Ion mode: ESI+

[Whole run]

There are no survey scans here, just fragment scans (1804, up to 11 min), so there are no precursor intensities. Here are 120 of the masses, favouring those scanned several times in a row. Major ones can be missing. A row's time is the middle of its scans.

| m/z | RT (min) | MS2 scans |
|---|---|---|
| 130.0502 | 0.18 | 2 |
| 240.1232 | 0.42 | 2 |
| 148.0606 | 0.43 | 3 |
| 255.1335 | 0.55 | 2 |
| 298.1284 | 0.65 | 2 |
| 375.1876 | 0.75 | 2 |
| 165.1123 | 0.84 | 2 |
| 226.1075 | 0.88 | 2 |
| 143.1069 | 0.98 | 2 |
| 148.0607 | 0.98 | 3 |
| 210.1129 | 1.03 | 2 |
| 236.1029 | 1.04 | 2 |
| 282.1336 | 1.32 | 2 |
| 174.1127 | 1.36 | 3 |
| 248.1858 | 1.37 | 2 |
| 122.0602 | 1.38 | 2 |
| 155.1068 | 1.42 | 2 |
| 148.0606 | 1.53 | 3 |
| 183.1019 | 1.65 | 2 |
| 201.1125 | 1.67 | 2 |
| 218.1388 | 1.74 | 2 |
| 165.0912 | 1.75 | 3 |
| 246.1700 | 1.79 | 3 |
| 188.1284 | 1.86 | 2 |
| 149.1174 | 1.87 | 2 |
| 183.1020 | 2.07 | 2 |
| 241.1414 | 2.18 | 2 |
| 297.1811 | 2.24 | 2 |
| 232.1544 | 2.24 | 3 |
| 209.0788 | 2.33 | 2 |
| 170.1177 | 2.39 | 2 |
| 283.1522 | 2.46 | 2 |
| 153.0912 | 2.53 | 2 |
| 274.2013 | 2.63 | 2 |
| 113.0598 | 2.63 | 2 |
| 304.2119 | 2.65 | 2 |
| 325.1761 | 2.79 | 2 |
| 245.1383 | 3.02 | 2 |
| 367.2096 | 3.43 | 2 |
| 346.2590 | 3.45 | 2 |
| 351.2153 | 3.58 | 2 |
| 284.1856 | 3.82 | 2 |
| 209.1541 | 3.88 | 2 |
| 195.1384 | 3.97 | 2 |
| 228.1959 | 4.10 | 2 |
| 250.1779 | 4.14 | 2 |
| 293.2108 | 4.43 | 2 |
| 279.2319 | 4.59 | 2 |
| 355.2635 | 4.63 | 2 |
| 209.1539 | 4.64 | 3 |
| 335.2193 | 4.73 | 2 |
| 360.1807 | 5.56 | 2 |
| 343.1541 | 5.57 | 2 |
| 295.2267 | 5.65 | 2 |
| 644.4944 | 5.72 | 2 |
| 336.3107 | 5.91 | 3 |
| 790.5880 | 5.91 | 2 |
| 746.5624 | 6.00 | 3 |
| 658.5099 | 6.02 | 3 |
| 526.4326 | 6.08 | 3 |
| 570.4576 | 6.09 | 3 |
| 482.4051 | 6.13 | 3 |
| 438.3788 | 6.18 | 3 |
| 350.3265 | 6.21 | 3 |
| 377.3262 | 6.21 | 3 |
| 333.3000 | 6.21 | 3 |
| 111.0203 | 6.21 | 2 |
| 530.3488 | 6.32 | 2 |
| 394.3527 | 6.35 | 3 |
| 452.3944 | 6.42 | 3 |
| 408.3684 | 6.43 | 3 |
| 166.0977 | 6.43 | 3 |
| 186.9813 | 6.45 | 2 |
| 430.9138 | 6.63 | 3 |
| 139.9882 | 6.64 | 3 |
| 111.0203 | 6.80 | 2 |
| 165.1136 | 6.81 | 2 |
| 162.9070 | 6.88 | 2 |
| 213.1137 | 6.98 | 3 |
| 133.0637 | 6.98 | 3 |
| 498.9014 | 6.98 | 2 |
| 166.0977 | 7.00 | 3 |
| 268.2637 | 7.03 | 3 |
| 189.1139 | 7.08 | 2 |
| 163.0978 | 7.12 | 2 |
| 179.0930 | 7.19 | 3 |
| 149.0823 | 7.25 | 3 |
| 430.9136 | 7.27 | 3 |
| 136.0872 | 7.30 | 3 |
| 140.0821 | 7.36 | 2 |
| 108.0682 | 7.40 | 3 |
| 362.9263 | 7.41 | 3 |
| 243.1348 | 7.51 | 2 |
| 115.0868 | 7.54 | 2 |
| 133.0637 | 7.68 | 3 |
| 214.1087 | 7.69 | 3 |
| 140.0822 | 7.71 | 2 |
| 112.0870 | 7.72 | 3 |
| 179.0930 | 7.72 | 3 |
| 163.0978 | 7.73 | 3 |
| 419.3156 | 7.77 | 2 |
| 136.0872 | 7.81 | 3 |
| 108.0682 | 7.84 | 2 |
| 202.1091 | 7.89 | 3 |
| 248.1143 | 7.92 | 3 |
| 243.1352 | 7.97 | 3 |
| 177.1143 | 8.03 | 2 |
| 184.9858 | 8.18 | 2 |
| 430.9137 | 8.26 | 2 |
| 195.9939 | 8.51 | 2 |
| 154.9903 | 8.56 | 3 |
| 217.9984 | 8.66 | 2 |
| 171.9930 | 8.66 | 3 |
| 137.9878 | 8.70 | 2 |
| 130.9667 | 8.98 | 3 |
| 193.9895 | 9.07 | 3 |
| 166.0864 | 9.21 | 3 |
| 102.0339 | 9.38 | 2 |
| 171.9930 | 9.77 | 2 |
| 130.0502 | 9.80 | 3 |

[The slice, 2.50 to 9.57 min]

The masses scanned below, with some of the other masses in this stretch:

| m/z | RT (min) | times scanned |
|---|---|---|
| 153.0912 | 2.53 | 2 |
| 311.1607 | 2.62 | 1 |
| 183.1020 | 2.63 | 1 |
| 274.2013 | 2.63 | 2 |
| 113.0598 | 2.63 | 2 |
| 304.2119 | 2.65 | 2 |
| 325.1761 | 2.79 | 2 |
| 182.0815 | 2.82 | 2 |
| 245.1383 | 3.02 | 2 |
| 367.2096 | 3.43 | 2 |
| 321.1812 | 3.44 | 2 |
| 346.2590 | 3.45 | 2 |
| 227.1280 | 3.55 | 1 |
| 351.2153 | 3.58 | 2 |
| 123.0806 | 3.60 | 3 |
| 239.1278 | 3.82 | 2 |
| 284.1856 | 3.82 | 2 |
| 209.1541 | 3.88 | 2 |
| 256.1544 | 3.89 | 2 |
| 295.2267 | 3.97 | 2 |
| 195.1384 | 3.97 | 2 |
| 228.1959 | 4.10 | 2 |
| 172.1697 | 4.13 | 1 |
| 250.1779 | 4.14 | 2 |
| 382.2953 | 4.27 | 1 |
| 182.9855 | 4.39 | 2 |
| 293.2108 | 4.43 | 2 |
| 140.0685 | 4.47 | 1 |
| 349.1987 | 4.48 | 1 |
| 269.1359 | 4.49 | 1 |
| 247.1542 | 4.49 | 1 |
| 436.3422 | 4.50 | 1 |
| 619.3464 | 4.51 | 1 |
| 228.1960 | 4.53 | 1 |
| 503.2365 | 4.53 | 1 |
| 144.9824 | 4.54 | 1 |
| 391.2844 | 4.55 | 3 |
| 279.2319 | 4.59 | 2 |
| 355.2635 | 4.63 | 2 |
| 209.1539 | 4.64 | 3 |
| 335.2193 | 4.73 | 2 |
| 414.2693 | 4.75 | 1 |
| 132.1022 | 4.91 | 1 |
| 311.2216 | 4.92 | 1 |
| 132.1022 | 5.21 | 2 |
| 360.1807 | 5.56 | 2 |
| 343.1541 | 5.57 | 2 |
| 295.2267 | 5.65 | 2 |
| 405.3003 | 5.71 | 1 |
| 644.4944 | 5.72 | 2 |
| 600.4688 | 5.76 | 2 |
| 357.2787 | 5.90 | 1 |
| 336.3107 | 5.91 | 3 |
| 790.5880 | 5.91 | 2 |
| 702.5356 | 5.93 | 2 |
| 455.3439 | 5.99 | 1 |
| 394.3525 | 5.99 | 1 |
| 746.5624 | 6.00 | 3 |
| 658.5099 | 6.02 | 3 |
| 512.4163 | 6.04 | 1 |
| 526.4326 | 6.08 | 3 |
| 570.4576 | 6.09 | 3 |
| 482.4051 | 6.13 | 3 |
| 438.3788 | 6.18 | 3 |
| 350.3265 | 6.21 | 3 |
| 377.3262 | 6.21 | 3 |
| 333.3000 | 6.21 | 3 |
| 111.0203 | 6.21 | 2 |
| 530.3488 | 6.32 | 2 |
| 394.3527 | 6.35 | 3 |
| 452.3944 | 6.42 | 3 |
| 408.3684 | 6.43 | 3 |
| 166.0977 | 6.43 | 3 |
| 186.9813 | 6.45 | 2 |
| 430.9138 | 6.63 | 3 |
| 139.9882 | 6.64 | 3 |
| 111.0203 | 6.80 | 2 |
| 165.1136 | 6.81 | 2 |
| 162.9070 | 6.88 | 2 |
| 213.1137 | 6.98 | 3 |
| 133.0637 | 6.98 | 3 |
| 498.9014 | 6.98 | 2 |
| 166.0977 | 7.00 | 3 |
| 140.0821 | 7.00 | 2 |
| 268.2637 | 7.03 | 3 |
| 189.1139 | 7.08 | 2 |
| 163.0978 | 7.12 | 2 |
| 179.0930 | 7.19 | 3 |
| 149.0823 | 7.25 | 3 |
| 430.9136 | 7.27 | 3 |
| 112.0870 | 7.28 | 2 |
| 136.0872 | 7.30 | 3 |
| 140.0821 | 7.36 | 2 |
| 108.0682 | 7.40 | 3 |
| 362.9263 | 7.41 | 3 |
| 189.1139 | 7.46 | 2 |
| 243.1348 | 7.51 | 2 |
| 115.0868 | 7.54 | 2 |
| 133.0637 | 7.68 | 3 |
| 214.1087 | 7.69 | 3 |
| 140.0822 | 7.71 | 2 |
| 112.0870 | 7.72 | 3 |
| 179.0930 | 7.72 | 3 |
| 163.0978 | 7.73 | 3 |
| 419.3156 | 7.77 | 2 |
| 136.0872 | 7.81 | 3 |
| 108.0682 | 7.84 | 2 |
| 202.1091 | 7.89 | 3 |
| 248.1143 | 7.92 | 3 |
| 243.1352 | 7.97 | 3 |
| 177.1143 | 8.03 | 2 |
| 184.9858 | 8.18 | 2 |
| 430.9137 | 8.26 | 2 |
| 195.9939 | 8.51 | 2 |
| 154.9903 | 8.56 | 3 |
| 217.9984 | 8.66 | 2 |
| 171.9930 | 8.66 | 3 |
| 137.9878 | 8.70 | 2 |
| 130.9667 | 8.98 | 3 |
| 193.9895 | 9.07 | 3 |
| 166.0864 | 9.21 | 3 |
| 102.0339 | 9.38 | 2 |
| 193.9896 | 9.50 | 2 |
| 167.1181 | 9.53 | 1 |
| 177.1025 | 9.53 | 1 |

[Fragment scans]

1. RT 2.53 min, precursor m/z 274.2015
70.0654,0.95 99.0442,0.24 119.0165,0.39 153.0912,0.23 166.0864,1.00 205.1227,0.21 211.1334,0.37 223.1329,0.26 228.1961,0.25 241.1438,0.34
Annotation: Tentative composition C14H28NO4+.
Assigned peaks: 228.1961 C13H26NO2+; 211.1334 C12H19O3+; 99.0442 C5H7O2+; 70.0654 C4H8N+

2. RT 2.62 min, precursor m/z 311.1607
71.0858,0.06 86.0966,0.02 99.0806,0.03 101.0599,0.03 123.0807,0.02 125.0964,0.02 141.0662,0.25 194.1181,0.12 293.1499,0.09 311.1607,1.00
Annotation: Likely formula C15H22N2O5 ([M+H]+, ion C15H23N2O5+). This scan alone may not settle the call.
Assigned peaks: 311.1607 C15H23N2O5+ precursor; 293.1499 C15H21N2O4+; 194.1181 C11H16NO2+; 141.0662 C6H9N2O2+; 125.0964 C8H13O+; 123.0807 C8H11O+; 101.0599 C5H9O2+; 99.0806 C6H11O+; 86.0966 C5H12N+; 71.0858 C5H11+

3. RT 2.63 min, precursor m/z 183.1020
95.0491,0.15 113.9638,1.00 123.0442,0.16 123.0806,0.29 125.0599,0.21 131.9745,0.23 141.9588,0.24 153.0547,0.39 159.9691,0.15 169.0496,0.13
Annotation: Likely formula C10H14O3 ([M+H]+, ion C10H15O3+). Some main peaks are unassigned, so the spectrum may be mixed.

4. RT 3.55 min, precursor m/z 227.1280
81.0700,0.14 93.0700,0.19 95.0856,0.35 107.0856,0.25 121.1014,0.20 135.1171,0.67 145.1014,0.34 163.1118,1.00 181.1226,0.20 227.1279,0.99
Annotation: Likely formula C12H18O4 ([M+H]+, ion C12H19O4+).
Assigned peaks: 227.1279 C12H19O4+ precursor; 181.1226 C11H17O2+; 163.1118 C11H15O+; 145.1014 C11H13+; 135.1171 C10H15+; 121.1014 C9H13+; 107.0856 C8H11+; 95.0856 C7H11+; 93.0700 C7H9+; 81.0700 C6H9+

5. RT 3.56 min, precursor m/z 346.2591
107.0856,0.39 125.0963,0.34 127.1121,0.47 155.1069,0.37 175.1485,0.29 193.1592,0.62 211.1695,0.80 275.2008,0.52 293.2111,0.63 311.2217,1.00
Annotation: Likely formula C18H32O5 ([M+NH4]+, ion C18H36NO5+).
Assigned peaks: 311.2217 C18H31O4+; 293.2111 C18H29O3+; 275.2008 C18H27O2+; 211.1695 C13H23O2+; 175.1485 C13H19+; 155.1069 C9H15O2+; 127.1121 C8H15O+; 125.0963 C8H13O+; 107.0856 C8H11+

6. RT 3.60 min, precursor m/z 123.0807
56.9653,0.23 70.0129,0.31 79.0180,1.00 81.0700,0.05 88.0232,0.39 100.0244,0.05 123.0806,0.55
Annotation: Likely formula C8H10O ([M+H]+, ion C8H11O+).
Assigned peaks: 123.0806 C8H11O+ precursor; 81.0700 C6H9+; 79.0180 C5H3O+

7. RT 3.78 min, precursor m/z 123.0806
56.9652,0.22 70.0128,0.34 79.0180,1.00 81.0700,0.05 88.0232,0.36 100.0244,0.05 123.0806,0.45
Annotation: Likely formula C8H10O ([M+H]+, ion C8H11O+).
Assigned peaks: 123.0806 C8H11O+ precursor; 81.0700 C6H9+; 79.0180 C5H3O+

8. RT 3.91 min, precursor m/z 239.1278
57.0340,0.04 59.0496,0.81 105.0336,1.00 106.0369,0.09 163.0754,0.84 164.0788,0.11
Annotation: Likely formula C13H18O4 ([M+H]+, ion C13H19O4+). Likely class: Benzene and substituted derivatives.
Candidates for C13H18O4 [M+H]+, with the chance of each: 1-(1-hydroxypropan-2-yloxy)propan-2-yl benzoate, CC(CO)OCC(C)OC(=O)c1ccccc1, p=0.05; 3-(3-hydroxypropoxy)propyl benzoate, O=C(OCCCOCCCO)c1ccccc1, p=0.04; 1-(2-hydroxypropoxy)propan-2-yl benzoate, CC(O)COCC(C)OC(=O)c1ccccc1, p=0.03; none of these, p=0.88
Assigned peaks: 163.0754 C10H11O2+; 105.0336 C7H5O+; 59.0496 C3H7O+; 57.0340 C3H5O+

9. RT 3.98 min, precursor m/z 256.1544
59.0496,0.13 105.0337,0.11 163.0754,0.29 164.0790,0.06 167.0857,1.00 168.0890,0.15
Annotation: Appears at about the same time as scan 8, and the two masses fit one molecule, C13H18O4, as [M+H]+ there and [M+NH4]+ here. The ion is then C13H22NO4+.
Candidates for C13H18O4 [M+NH4]+, with the chance of each: 1-(2-hydroxypropoxy)propan-2-yl benzoate, CC(O)COCC(C)OC(=O)c1ccccc1, p=0.14; 1-(1-hydroxypropan-2-yloxy)propan-2-yl benzoate, CC(CO)OCC(C)OC(=O)c1ccccc1, p=0.09; 2-(2-hydroxypropoxy)propyl benzoate, CC(O)COC(C)COC(=O)c1ccccc1, p=0.05; 2-(1-hydroxypropan-2-yloxy)propyl benzoate, CC(CO)OC(C)COC(=O)c1ccccc1, p=0.04; 3-(3-hydroxypropoxy)propyl benzoate, O=C(OCCCOCCCO)c1ccccc1, p=0.03; none of these, p=0.65
Assigned peaks: 167.0857 C13H11+; 163.0754 C10H11O2+; 105.0337 C7H5O+; 59.0496 C3H7O+

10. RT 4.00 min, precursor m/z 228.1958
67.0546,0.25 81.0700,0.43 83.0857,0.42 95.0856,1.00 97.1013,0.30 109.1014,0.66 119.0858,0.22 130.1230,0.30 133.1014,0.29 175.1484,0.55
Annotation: Composition C13H26NO2+; not identified further. Likely class: Fatty Acyls.
Assigned peaks: 175.1484 C13H19+; 133.1014 C10H13+; 130.1230 C7H16NO+; 119.0858 C9H11+; 109.1014 C8H13+; 97.1013 C7H13+; 95.0856 C7H11+; 83.0857 C6H11+; 81.0700 C6H9+; 67.0546 C5H7+

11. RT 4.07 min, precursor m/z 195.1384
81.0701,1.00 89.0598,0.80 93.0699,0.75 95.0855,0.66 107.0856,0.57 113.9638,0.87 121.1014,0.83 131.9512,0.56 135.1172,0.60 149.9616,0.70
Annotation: Composition C12H19O2+; not identified further.
Assigned peaks: 135.1172 C10H15+; 121.1014 C9H13+; 107.0856 C8H11+; 95.0855 C7H11+; 93.0699 C7H9+; 81.0701 C6H9+

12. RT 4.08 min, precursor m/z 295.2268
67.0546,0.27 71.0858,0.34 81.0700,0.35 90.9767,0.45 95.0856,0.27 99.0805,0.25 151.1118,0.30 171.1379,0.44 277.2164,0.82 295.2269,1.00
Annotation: Composition C18H31O3+; not identified further.
Assigned peaks: 295.2269 C18H31O3+ precursor; 277.2164 C18H29O2+; 171.1379 C10H19O2+; 151.1118 C10H15O+; 99.0805 C6H11O+; 95.0856 C7H11+; 81.0700 C6H9+; 71.0858 C5H11+; 67.0546 C5H7+

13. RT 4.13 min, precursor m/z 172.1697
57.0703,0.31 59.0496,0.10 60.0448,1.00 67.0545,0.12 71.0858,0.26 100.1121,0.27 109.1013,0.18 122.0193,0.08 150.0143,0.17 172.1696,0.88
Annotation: Likely formula C10H21NO ([M+H]+, ion C10H22NO+).
Assigned peaks: 172.1696 C10H22NO+ precursor; 109.1013 C8H13+; 100.1121 C6H14N+; 71.0858 C5H11+; 67.0545 C5H7+; 60.0448 C2H6NO+; 59.0496 C3H7O+; 57.0703 C4H9+

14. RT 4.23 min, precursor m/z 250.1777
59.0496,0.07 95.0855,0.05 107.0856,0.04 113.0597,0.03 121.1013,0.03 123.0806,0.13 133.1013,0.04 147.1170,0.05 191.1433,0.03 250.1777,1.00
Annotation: Tentatively 13-aminotridec-8-enoic acid, NCCCCC=CCCCCCCC(=O)O or a related isomer (C13H25NO2, [M+Na]+). Likely class: Fatty Acyls. Another ion of the same compound would help confirm this.
Assigned peaks: 250.1777 C13H25NNaO2+ precursor; 191.1433 C13H19O+; 147.1170 C11H15+; 133.1013 C10H13+; 123.0806 C8H11O+; 121.1013 C9H13+; 113.0597 C6H9O2+; 107.0856 C8H11+; 95.0855 C7H11+; 59.0496 C3H7O+

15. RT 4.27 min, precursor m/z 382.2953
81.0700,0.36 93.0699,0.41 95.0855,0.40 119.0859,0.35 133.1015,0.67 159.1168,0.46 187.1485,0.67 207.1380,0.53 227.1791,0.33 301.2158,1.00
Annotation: Likely formula C22H36O4 ([M+NH4]+, ion C22H40NO4+).
Assigned peaks: 301.2158 C20H29O2+; 207.1380 C13H19O2+; 187.1485 C14H19+; 159.1168 C12H15+; 133.1015 C10H13+; 119.0859 C9H11+; 95.0855 C7H11+; 93.0699 C7H9+; 81.0700 C6H9+

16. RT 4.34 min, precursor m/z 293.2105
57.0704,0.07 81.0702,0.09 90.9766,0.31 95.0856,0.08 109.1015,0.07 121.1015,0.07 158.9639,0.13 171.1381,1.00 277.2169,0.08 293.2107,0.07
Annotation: Composition C18H29O3+; not identified further.
Assigned peaks: 293.2107 C18H29O3+ precursor; 171.1381 C10H19O2+; 121.1015 C9H13+; 109.1015 C8H13+; 95.0856 C7H11+; 81.0702 C6H9+; 57.0704 C4H9+

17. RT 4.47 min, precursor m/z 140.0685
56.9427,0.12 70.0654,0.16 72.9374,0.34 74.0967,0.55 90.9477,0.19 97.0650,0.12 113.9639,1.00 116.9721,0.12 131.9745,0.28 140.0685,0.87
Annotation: Small ions: 70.0654 C4H8N+. Often a marker: 70.0654 (proline immonium); isomers are possible. Formula: undetermined. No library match.

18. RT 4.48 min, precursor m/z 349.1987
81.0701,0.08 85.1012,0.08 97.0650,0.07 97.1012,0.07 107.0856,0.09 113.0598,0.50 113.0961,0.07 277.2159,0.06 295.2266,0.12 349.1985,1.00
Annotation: Likely formula C18H30O5 ([M+Na]+, ion C18H30NaO5+). This scan alone may not settle the call.
Assigned peaks: 349.1985 C18H30NaO5+ precursor; 113.0961 C7H13O+; 113.0598 C6H9O2+; 107.0856 C8H11+; 97.1012 C7H13+; 97.0650 C6H9O+; 85.1012 C6H13+; 81.0701 C6H9+

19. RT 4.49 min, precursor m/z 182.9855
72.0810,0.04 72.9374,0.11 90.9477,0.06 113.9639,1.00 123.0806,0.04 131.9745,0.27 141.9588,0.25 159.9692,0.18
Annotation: Reads as inorganic or metal-containing ion.

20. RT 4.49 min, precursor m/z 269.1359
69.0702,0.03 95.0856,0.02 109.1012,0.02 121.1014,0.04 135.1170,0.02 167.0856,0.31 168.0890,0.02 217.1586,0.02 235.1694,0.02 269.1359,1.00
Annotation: Tentative composition C12H22NaO5+.

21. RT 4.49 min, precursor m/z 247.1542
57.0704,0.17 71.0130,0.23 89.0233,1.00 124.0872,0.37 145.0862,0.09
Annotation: [M+H]+ of C12H22O5; best candidate, uncertain: dibutyl (s)-malate, CCCCOC(=O)CC(O)C(=O)OCCCC. Likely class: Hydroxy acids and derivatives.
Candidates for C12H22O5 [M+H]+, with the chance of each: dibutyl (s)-malate, CCCCOC(=O)CC(O)C(=O)OCCCC, p=0.67; none of these, p=0.33
Assigned peaks: 145.0862 C7H13O3+; 89.0233 C3H5O3+; 71.0130 C3H3O2+; 57.0704 C4H9+

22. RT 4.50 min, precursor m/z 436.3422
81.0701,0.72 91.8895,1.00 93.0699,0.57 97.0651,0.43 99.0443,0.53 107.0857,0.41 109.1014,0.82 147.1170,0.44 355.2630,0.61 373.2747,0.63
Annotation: Tentative composition C26H46NO4+.
Assigned peaks: 373.2747 C24H37O3+; 355.2630 C24H35O2+; 147.1170 C11H15+; 109.1014 C8H13+; 107.0857 C8H11+; 99.0443 C5H7O2+; 97.0651 C6H9O+; 93.0699 C7H9+; 81.0701 C6H9+

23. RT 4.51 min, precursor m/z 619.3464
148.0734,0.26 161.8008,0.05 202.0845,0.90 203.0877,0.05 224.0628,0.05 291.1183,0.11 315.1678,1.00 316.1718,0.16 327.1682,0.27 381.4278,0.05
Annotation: Likely Stercobilinogen, CCC1C(=O)NC(Cc2[nH]c(Cc3[nH]c(CC4NC(=O)C(C)C4CC)c(C)c3CCC(=O)O)c(CCC(=O)O)c2C)C1C (C33H48N4O6, [M+Na]+).
Candidates for C33H48N4O6 [M+Na]+, with the chance of each: Stercobilinogen, CCC1C(=O)NC(Cc2[nH]c(Cc3[nH]c(CC4NC(=O)C(C)C4CC)c(C)c3CCC(=O)O)c(CCC(=O)O)c2C)C1C, p=0.75; none of these, p=0.25
Assigned peaks: 327.1682 C17H24N2NaO3+; 291.1183 C12H18N3NaO4+•; 202.0845 C10H13NNaO2+; 148.0734 C7H11NNaO+

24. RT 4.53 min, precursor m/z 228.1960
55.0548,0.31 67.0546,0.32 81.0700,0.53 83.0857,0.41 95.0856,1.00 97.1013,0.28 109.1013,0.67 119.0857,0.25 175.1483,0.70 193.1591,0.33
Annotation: Composition C13H26NO2+; not identified further. Likely class: Fatty Acyls.
Assigned peaks: 193.1591 C13H21O+; 175.1483 C13H19+; 119.0857 C9H11+; 109.1013 C8H13+; 97.1013 C7H13+; 95.0856 C7H11+; 83.0857 C6H11+; 81.0700 C6H9+; 67.0546 C5H7+; 55.0548 C4H7+

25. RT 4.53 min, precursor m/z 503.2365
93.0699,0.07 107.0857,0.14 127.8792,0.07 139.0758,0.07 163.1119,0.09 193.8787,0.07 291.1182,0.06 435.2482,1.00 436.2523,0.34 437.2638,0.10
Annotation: Small ions: 163.1119 C11H15O+, 139.0758 C8H11O2+, 107.0857 C8H11+, 93.0699 C7H9+. Candidate ion formulas, none certain: C30H35N2O3S+, score 0.44. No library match.

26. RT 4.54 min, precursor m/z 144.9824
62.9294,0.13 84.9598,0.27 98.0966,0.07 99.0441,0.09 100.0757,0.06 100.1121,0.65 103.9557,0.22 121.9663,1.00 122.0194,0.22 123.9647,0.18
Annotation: Reads as inorganic or metal-containing ion. This scan alone may not settle the call.

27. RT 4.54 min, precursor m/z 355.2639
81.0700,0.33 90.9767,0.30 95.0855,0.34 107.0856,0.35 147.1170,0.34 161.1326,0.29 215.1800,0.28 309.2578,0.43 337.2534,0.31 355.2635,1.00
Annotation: Composition C24H35O2+; not identified further. Possibly formed in the source.
Assigned peaks: 355.2635 C24H35O2+ precursor; 337.2534 C24H33O+; 309.2578 C23H33+; 215.1800 C16H23+; 161.1326 C12H17+; 147.1170 C11H15+; 107.0856 C8H11+; 95.0855 C7H11+; 81.0700 C6H9+

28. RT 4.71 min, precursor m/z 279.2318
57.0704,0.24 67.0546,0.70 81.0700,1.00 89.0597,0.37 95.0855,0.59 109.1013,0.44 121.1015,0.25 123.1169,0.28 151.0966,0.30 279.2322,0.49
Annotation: Composition C18H31O2+; not identified further. Likely class: Fatty Acyls.
Assigned peaks: 279.2322 C18H31O2+ precursor; 123.1169 C9H15+; 121.1015 C9H13+; 109.1013 C8H13+; 95.0855 C7H11+; 81.0700 C6H9+; 67.0546 C5H7+; 57.0704 C4H9+

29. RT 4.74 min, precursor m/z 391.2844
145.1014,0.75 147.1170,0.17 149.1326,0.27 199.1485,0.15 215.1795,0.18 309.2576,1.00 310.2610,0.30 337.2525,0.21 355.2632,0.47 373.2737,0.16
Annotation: [M+H]+, C24H38O4, CC(CCC(=O)O)C1CCC2C3CCC4CC(O)CCC4(C)C3CC(=O)C12C, 12-Ketolithocholic acid [level 2].
Assigned peaks: 373.2737 C24H37O3+; 355.2632 C24H35O2+; 337.2525 C24H33O+; 309.2576 C23H33+; 215.1795 C16H23+; 199.1485 C15H19+; 149.1326 C11H17+; 147.1170 C11H15+; 145.1014 C11H13+

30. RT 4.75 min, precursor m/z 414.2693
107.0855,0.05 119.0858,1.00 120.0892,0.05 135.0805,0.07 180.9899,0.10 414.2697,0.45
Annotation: Tentative composition C24H38NaO4+. The selected precursor is its M+1 isotope peak.

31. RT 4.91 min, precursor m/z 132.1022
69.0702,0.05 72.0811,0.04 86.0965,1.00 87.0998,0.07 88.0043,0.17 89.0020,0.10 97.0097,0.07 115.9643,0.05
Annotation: Likely formula C6H13NO2 ([M+H]+, ion C6H14NO2+). Likely class: Carboxylic acids and derivatives.
Candidates for C6H13NO2 [M+H]+, with the chance of each: Leucine, CC(C)CC(N)C(=O)O, p=0.13; Isoleucine, CCC(C)C(N)C(=O)O, p=0.06; Norleucine, CCCCC(N)C(=O)O, p=0.04; none of these, p=0.77
Assigned peaks: 86.0965 C5H12N+; 72.0811 C4H10N+; 69.0702 C5H9+

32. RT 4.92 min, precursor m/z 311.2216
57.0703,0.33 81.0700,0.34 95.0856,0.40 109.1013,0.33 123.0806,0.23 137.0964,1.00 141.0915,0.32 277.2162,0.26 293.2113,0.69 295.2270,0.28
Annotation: Composition C18H31O4+; not identified further.
Assigned peaks: 293.2113 C18H29O3+; 141.0915 C8H13O2+; 137.0964 C9H13O+; 123.0806 C8H11O+; 109.1013 C8H13+; 95.0856 C7H11+; 81.0700 C6H9+; 57.0703 C4H9+

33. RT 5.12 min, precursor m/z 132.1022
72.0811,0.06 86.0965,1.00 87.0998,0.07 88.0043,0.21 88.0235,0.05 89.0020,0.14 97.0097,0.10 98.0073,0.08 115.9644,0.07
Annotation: Likely formula C6H13NO2 ([M+H]+, ion C6H14NO2+). Likely class: Carboxylic acids and derivatives.
Candidates for C6H13NO2 [M+H]+, with the chance of each: Leucine, CC(C)CC(N)C(=O)O, p=0.13; Isoleucine, CCC(C)C(N)C(=O)O, p=0.06; Norleucine, CCCCC(N)C(=O)O, p=0.04; none of these, p=0.77
Assigned peaks: 86.0965 C5H12N+; 72.0811 C4H10N+

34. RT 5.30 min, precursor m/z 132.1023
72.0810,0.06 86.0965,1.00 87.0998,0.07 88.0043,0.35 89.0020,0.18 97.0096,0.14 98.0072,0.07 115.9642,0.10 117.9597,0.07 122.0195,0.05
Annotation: Likely formula C6H13NO2 ([M+H]+, ion C6H14NO2+). Likely class: Carboxylic acids and derivatives.
Candidates for C6H13NO2 [M+H]+, with the chance of each: Leucine, CC(C)CC(N)C(=O)O, p=0.13; Isoleucine, CCC(C)C(N)C(=O)O, p=0.06; Norleucine, CCCCC(N)C(=O)O, p=0.04; none of these, p=0.77
Assigned peaks: 86.0965 C5H12N+; 72.0810 C4H10N+

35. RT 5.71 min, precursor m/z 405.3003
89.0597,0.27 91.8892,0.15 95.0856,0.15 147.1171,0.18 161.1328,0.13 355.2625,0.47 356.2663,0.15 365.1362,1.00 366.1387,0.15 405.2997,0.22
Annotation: Small ions: 161.1328 C12H17+, 147.1171 C11H15+, 95.0856 C7H11+, 89.0597 C4H9O2+. Often a marker: 89.0597 (polyethylene glycol unit); isomers are possible. Formula: undetermined. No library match.

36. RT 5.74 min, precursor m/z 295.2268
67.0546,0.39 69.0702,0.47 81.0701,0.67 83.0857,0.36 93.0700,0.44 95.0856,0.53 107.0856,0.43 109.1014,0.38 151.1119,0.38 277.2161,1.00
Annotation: Composition C18H31O3+; not identified further.
Assigned peaks: 277.2161 C18H29O2+; 151.1119 C10H15O+; 109.1014 C8H13+; 107.0856 C8H11+; 95.0856 C7H11+; 93.0700 C7H9+; 83.0857 C6H11+; 81.0701 C6H9+; 69.0702 C5H9+; 67.0546 C5H7+

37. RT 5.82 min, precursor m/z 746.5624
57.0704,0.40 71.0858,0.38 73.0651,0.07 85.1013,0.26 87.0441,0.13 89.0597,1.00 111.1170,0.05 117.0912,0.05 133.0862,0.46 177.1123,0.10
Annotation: Likely formula C37H76O13 ([M+NH4]+, ion C37H80NO13+). Likely class: Organooxygen compounds.
Assigned peaks: 177.1123 C8H17O4+; 133.0862 C6H13O3+; 117.0912 C6H13O2+; 111.1170 C8H15+; 89.0597 C4H9O2+; 87.0441 C4H7O2+; 85.1013 C6H13+; 73.0651 C4H9O+; 71.0858 C5H11+; 57.0704 C4H9+

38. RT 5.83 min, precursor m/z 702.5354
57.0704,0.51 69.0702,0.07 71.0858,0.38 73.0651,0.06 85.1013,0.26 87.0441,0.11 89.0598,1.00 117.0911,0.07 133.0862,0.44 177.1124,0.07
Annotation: Likely formula C35H72O12 ([M+NH4]+, ion C35H76NO12+). Likely class: Organooxygen compounds.
Assigned peaks: 177.1124 C8H17O4+; 133.0862 C6H13O3+; 117.0911 C6H13O2+; 89.0598 C4H9O2+; 87.0441 C4H7O2+; 85.1013 C6H13+; 73.0651 C4H9O+; 71.0858 C5H11+; 69.0702 C5H9+; 57.0704 C4H9+

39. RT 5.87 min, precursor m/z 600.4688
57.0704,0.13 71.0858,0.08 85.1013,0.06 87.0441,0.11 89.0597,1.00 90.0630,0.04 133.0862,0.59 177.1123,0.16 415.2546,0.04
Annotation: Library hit: Polidocanol; C30H62O10; [M+NH4]+; CCCCCCCCCCCCOCCOCCOCCOCCOCCOCCOCCOCCOCCO. Chain isomers are possible. (Organooxygen compounds).
Assigned peaks: 177.1123 C8H17O4+; 133.0862 C6H13O3+; 89.0597 C4H9O2+; 85.1013 C6H13+; 71.0858 C5H11+; 57.0704 C4H9+

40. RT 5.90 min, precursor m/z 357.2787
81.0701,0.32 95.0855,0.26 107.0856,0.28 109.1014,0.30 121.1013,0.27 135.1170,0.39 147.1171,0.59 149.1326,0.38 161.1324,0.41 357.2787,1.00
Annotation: Composition C24H37O2+; not identified further.
Assigned peaks: 357.2787 C24H37O2+ precursor; 161.1324 C12H17+; 149.1326 C11H17+; 147.1171 C11H15+; 135.1170 C10H15+; 121.1013 C9H13+; 109.1014 C8H13+; 107.0856 C8H11+; 95.0855 C7H11+; 81.0701 C6H9+

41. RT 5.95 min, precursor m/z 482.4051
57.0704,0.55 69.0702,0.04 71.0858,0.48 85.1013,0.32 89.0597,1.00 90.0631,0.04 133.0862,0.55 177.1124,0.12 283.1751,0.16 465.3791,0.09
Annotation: Likely formula C25H52O7 ([M+NH4]+, ion C25H56NO7+). Likely class: Organooxygen compounds.
Assigned peaks: 465.3791 C25H53O7+; 283.1751 C12H27O7+; 85.1013 C6H13+; 71.0858 C5H11+; 69.0702 C5H9+; 57.0704 C4H9+

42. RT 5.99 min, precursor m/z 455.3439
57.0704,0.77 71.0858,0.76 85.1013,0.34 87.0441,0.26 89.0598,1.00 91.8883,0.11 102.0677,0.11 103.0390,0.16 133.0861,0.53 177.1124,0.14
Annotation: Small ions: 133.0861 C6H13O3+, 103.0390 C4H7O3+, 89.0598 C4H9O2+, 87.0441 C4H7O2+, 85.1013 C6H13+, 71.0858 C5H11+, 57.0704 C4H9+. Often a marker: 133.0861 (polyethylene glycol unit), 89.0598 (polyethylene glycol unit); isomers are possible. Formula: undetermined. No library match.

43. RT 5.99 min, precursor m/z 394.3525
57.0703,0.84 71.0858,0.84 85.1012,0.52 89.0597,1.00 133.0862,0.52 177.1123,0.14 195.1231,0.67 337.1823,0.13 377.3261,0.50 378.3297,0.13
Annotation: Likely formula C21H44O5 ([M+NH4]+, ion C21H48NO5+). Likely class: Organooxygen compounds.
Assigned peaks: 377.3261 C21H45O5+; 195.1231 C8H19O5+; 85.1012 C6H13+; 71.0858 C5H11+; 57.0703 C4H9+

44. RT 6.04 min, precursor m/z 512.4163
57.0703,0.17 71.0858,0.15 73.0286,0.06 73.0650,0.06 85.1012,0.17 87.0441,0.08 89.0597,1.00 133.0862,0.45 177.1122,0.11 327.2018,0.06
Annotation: Tentatively Dodecylheptaglycol, CCCCCCCCCCCCOCCOCCOCCOCCOCCOCCOCCO or a related isomer (C26H54O8, [M+NH4]+).
Assigned peaks: 327.2018 C14H31O8+; 177.1122 C8H17O4+; 133.0862 C6H13O3+; 89.0597 C4H9O2+; 87.0441 C4H7O2+; 85.1012 C6H13+; 73.0650 C4H9O+; 73.0286 C3H5O2+; 71.0858 C5H11+; 57.0703 C4H9+

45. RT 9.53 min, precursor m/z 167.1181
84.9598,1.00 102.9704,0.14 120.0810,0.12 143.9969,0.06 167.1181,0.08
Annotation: Tentative composition C9H15N2O+. The call may need more than this one scan. Some main peaks are unassigned, so the spectrum may be mixed.

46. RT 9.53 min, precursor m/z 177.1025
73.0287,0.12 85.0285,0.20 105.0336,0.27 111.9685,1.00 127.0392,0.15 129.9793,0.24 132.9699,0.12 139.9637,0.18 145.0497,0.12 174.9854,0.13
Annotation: Formula: undetermined. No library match.

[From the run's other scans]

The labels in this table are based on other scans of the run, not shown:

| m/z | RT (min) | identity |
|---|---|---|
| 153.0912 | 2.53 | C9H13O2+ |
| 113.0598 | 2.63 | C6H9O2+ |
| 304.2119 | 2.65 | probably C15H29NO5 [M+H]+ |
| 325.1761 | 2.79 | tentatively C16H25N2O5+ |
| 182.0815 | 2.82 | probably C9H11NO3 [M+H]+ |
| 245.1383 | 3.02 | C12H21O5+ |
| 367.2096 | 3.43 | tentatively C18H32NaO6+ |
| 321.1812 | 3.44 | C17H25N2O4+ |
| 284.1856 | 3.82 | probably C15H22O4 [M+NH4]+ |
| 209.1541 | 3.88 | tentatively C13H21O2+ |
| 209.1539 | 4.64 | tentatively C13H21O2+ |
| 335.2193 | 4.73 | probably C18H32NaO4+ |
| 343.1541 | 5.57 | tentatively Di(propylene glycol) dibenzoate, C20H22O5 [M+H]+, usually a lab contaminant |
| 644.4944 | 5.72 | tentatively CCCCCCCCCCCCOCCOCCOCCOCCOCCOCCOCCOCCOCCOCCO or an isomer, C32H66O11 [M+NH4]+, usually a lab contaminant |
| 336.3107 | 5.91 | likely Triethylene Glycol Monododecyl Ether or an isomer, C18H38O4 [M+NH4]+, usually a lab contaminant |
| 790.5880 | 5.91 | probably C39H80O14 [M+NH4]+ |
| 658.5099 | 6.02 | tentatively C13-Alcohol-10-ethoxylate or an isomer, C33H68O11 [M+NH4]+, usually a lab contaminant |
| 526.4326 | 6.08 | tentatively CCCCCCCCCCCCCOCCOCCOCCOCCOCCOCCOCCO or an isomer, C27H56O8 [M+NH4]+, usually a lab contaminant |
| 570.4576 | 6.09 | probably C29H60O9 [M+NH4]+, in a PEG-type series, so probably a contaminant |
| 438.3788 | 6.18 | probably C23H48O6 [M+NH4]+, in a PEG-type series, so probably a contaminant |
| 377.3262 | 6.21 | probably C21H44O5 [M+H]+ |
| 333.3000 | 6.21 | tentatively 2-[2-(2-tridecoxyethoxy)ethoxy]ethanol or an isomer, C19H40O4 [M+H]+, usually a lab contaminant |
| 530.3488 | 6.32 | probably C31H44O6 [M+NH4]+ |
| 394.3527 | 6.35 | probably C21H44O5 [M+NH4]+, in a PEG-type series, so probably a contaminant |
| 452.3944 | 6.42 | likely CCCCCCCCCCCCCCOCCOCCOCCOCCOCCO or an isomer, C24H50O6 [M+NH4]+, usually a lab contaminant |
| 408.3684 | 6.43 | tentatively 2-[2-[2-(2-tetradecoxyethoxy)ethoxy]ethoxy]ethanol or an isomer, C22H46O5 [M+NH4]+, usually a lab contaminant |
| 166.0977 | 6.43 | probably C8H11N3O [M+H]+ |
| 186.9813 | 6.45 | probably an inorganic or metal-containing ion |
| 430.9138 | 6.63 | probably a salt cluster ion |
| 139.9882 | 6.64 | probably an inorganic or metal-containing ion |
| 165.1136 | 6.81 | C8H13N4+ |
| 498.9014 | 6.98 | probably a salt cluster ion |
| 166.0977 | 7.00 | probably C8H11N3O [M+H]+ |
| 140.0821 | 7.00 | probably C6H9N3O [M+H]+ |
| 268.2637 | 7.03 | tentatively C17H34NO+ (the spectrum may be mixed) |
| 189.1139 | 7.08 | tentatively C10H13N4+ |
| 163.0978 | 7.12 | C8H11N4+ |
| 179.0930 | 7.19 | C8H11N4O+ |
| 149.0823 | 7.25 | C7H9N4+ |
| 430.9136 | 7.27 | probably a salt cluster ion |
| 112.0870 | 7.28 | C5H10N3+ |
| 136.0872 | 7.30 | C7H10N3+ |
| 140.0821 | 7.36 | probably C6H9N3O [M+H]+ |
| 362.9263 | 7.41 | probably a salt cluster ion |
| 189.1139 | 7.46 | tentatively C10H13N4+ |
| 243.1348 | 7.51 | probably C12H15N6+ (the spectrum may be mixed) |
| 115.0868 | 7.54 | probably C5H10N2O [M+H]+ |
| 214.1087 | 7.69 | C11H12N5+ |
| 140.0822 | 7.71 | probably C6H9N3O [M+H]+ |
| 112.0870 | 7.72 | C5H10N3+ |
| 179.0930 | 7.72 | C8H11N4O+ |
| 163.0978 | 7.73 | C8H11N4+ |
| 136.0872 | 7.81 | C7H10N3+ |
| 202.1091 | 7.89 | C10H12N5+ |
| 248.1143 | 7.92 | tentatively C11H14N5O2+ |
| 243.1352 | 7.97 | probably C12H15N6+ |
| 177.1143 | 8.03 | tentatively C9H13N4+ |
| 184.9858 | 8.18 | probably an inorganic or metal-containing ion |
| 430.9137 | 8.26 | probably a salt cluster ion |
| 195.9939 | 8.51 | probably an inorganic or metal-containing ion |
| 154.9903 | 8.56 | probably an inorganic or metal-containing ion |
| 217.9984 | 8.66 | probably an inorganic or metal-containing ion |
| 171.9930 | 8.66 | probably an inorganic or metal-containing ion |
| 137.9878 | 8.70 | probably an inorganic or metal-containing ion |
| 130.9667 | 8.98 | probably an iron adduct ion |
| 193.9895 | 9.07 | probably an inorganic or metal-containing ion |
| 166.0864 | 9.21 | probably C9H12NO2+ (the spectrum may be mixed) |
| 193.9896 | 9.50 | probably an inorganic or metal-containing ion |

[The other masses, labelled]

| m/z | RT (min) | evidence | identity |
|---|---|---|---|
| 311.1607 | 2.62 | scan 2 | probably C15H22N2O5 [M+H]+ |
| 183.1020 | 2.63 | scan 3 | probably C10H14O3 [M+H]+ (the spectrum may be mixed) |
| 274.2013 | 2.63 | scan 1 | tentatively C14H28NO4+ |
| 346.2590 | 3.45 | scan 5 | probably C18H32O5 [M+NH4]+ |
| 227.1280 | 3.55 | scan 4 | probably C12H18O4 [M+H]+ |
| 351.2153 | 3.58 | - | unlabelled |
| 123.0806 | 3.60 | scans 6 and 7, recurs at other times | probably C8H10O [M+H]+ (perhaps background, or a peak's tail) |
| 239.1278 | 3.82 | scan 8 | probably C13H18O4 [M+H]+ |
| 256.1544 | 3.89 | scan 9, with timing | probably [M+NH4]+ of the molecule that gives 239.1278 (C13H18O4) |
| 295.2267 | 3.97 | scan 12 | C18H31O3+ |
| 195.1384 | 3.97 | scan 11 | C12H19O2+ |
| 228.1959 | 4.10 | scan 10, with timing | probably [M+H]+ of the molecule that gives 250.1779 (tentatively 13-aminotridec-8-enoic acid or an isomer) |
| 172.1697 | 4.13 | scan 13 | probably C10H21NO [M+H]+ |
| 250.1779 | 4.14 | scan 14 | tentatively 13-aminotridec-8-enoic acid or an isomer, C13H25NO2 [M+Na]+ |
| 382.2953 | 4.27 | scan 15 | probably C22H36O4 [M+NH4]+ |
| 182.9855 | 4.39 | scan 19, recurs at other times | probably an inorganic or metal-containing ion (perhaps background, or a peak's tail) |
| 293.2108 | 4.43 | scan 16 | C18H29O3+ |
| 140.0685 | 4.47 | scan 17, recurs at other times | unlabelled (perhaps background, or a peak's tail) |
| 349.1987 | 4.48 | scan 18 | probably C18H30O5 [M+Na]+ |
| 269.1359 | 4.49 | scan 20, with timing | probably [M+Na]+ of the molecule that gives 247.1542 (tentatively dibutyl (s)-malate), usually a lab contaminant |
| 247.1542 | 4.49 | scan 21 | tentatively dibutyl (s)-malate, C12H22O5 [M+H]+, usually a lab contaminant |
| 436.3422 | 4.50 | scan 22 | tentatively C26H46NO4+ |
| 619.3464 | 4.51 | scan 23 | likely Stercobilinogen, C33H48N4O6 [M+Na]+ |
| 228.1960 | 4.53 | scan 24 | C13H26NO2+ |
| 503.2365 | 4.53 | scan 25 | unlabelled |
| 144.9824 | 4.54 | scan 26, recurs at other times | probably an inorganic or metal-containing ion (perhaps background, or a peak's tail) |
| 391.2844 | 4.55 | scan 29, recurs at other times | putatively 12-Ketolithocholic acid, C24H38O4 [M+H]+ (perhaps background, or a peak's tail) |
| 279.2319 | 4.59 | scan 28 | C18H31O2+ |
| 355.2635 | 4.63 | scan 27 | C24H35O2+ |
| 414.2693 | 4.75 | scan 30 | perhaps an isotope peak of C24H38NaO4+ |
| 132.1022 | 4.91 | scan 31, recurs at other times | probably C6H13NO2 [M+H]+ (perhaps background, or a peak's tail) |
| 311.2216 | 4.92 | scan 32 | C18H31O4+ |
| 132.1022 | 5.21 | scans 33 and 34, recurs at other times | probably C6H13NO2 [M+H]+ (perhaps background, or a peak's tail) |
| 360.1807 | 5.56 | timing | probably [M+NH4]+ of the molecule that gives 343.1541 (tentatively Di(propylene glycol) dibenzoate), usually a lab contaminant |
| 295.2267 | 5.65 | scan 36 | C18H31O3+ |
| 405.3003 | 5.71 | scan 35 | unlabelled |
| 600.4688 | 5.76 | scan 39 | putatively Polidocanol or an isomer, C30H62O10 [M+NH4]+, usually a lab contaminant |
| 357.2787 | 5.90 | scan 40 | C24H37O2+ |
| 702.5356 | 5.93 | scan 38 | probably C35H72O12 [M+NH4]+ |
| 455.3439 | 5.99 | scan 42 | unlabelled |
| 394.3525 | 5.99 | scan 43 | probably C21H44O5 [M+NH4]+, in a PEG-type series, so probably a contaminant |
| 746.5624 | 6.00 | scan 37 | probably C37H76O13 [M+NH4]+ |
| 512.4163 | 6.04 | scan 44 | tentatively Dodecylheptaglycol or an isomer, C26H54O8 [M+NH4]+, usually a lab contaminant |
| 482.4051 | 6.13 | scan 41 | probably C25H52O7 [M+NH4]+, in a PEG-type series, so probably a contaminant |
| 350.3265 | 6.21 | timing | probably [M+NH4]+ of the molecule that gives 333.3000 (tentatively 2-[2-(2-tridecoxyethoxy)ethoxy]ethanol or an isomer), usually a lab contaminant |
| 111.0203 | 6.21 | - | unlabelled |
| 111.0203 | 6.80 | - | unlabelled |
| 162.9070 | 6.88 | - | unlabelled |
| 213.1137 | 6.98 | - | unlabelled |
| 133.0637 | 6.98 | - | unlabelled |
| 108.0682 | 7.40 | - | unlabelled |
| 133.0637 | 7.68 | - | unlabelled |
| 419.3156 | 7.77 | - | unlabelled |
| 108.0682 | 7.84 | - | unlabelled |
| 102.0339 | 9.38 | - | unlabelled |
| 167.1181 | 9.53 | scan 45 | tentatively C9H15N2O+ (the spectrum may be mixed) |
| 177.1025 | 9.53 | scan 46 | unlabelled |

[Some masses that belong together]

- At 3.82 min, 2 masses probably come from one molecule, C13H18O4: 239.1278 [M+H]+ and 256.1544 [M+NH4]+.
- At 4.14 min, 2 masses probably come from one molecule, tentatively 13-aminotridec-8-enoic acid or an isomer (C13H25NO2): 250.1779 [M+Na]+ and 228.1959 [M+H]+.
- At 4.49 min, 2 masses probably come from one molecule, tentatively dibutyl (s)-malate (C12H22O5), usually a lab contaminant: 247.1542 [M+H]+ and 269.1359 [M+Na]+.
- At 5.57 min, 2 masses probably come from one molecule, tentatively Di(propylene glycol) dibenzoate (C20H22O5), usually a lab contaminant: 343.1541 [M+H]+ and 360.1807 [M+NH4]+.
- At 6.21 min, 2 masses probably come from one molecule, tentatively 2-[2-(2-tridecoxyethoxy)ethoxy]ethanol or an isomer (C19H40O4), usually a lab contaminant: 333.3000 [M+H]+ and 350.3265 [M+NH4]+.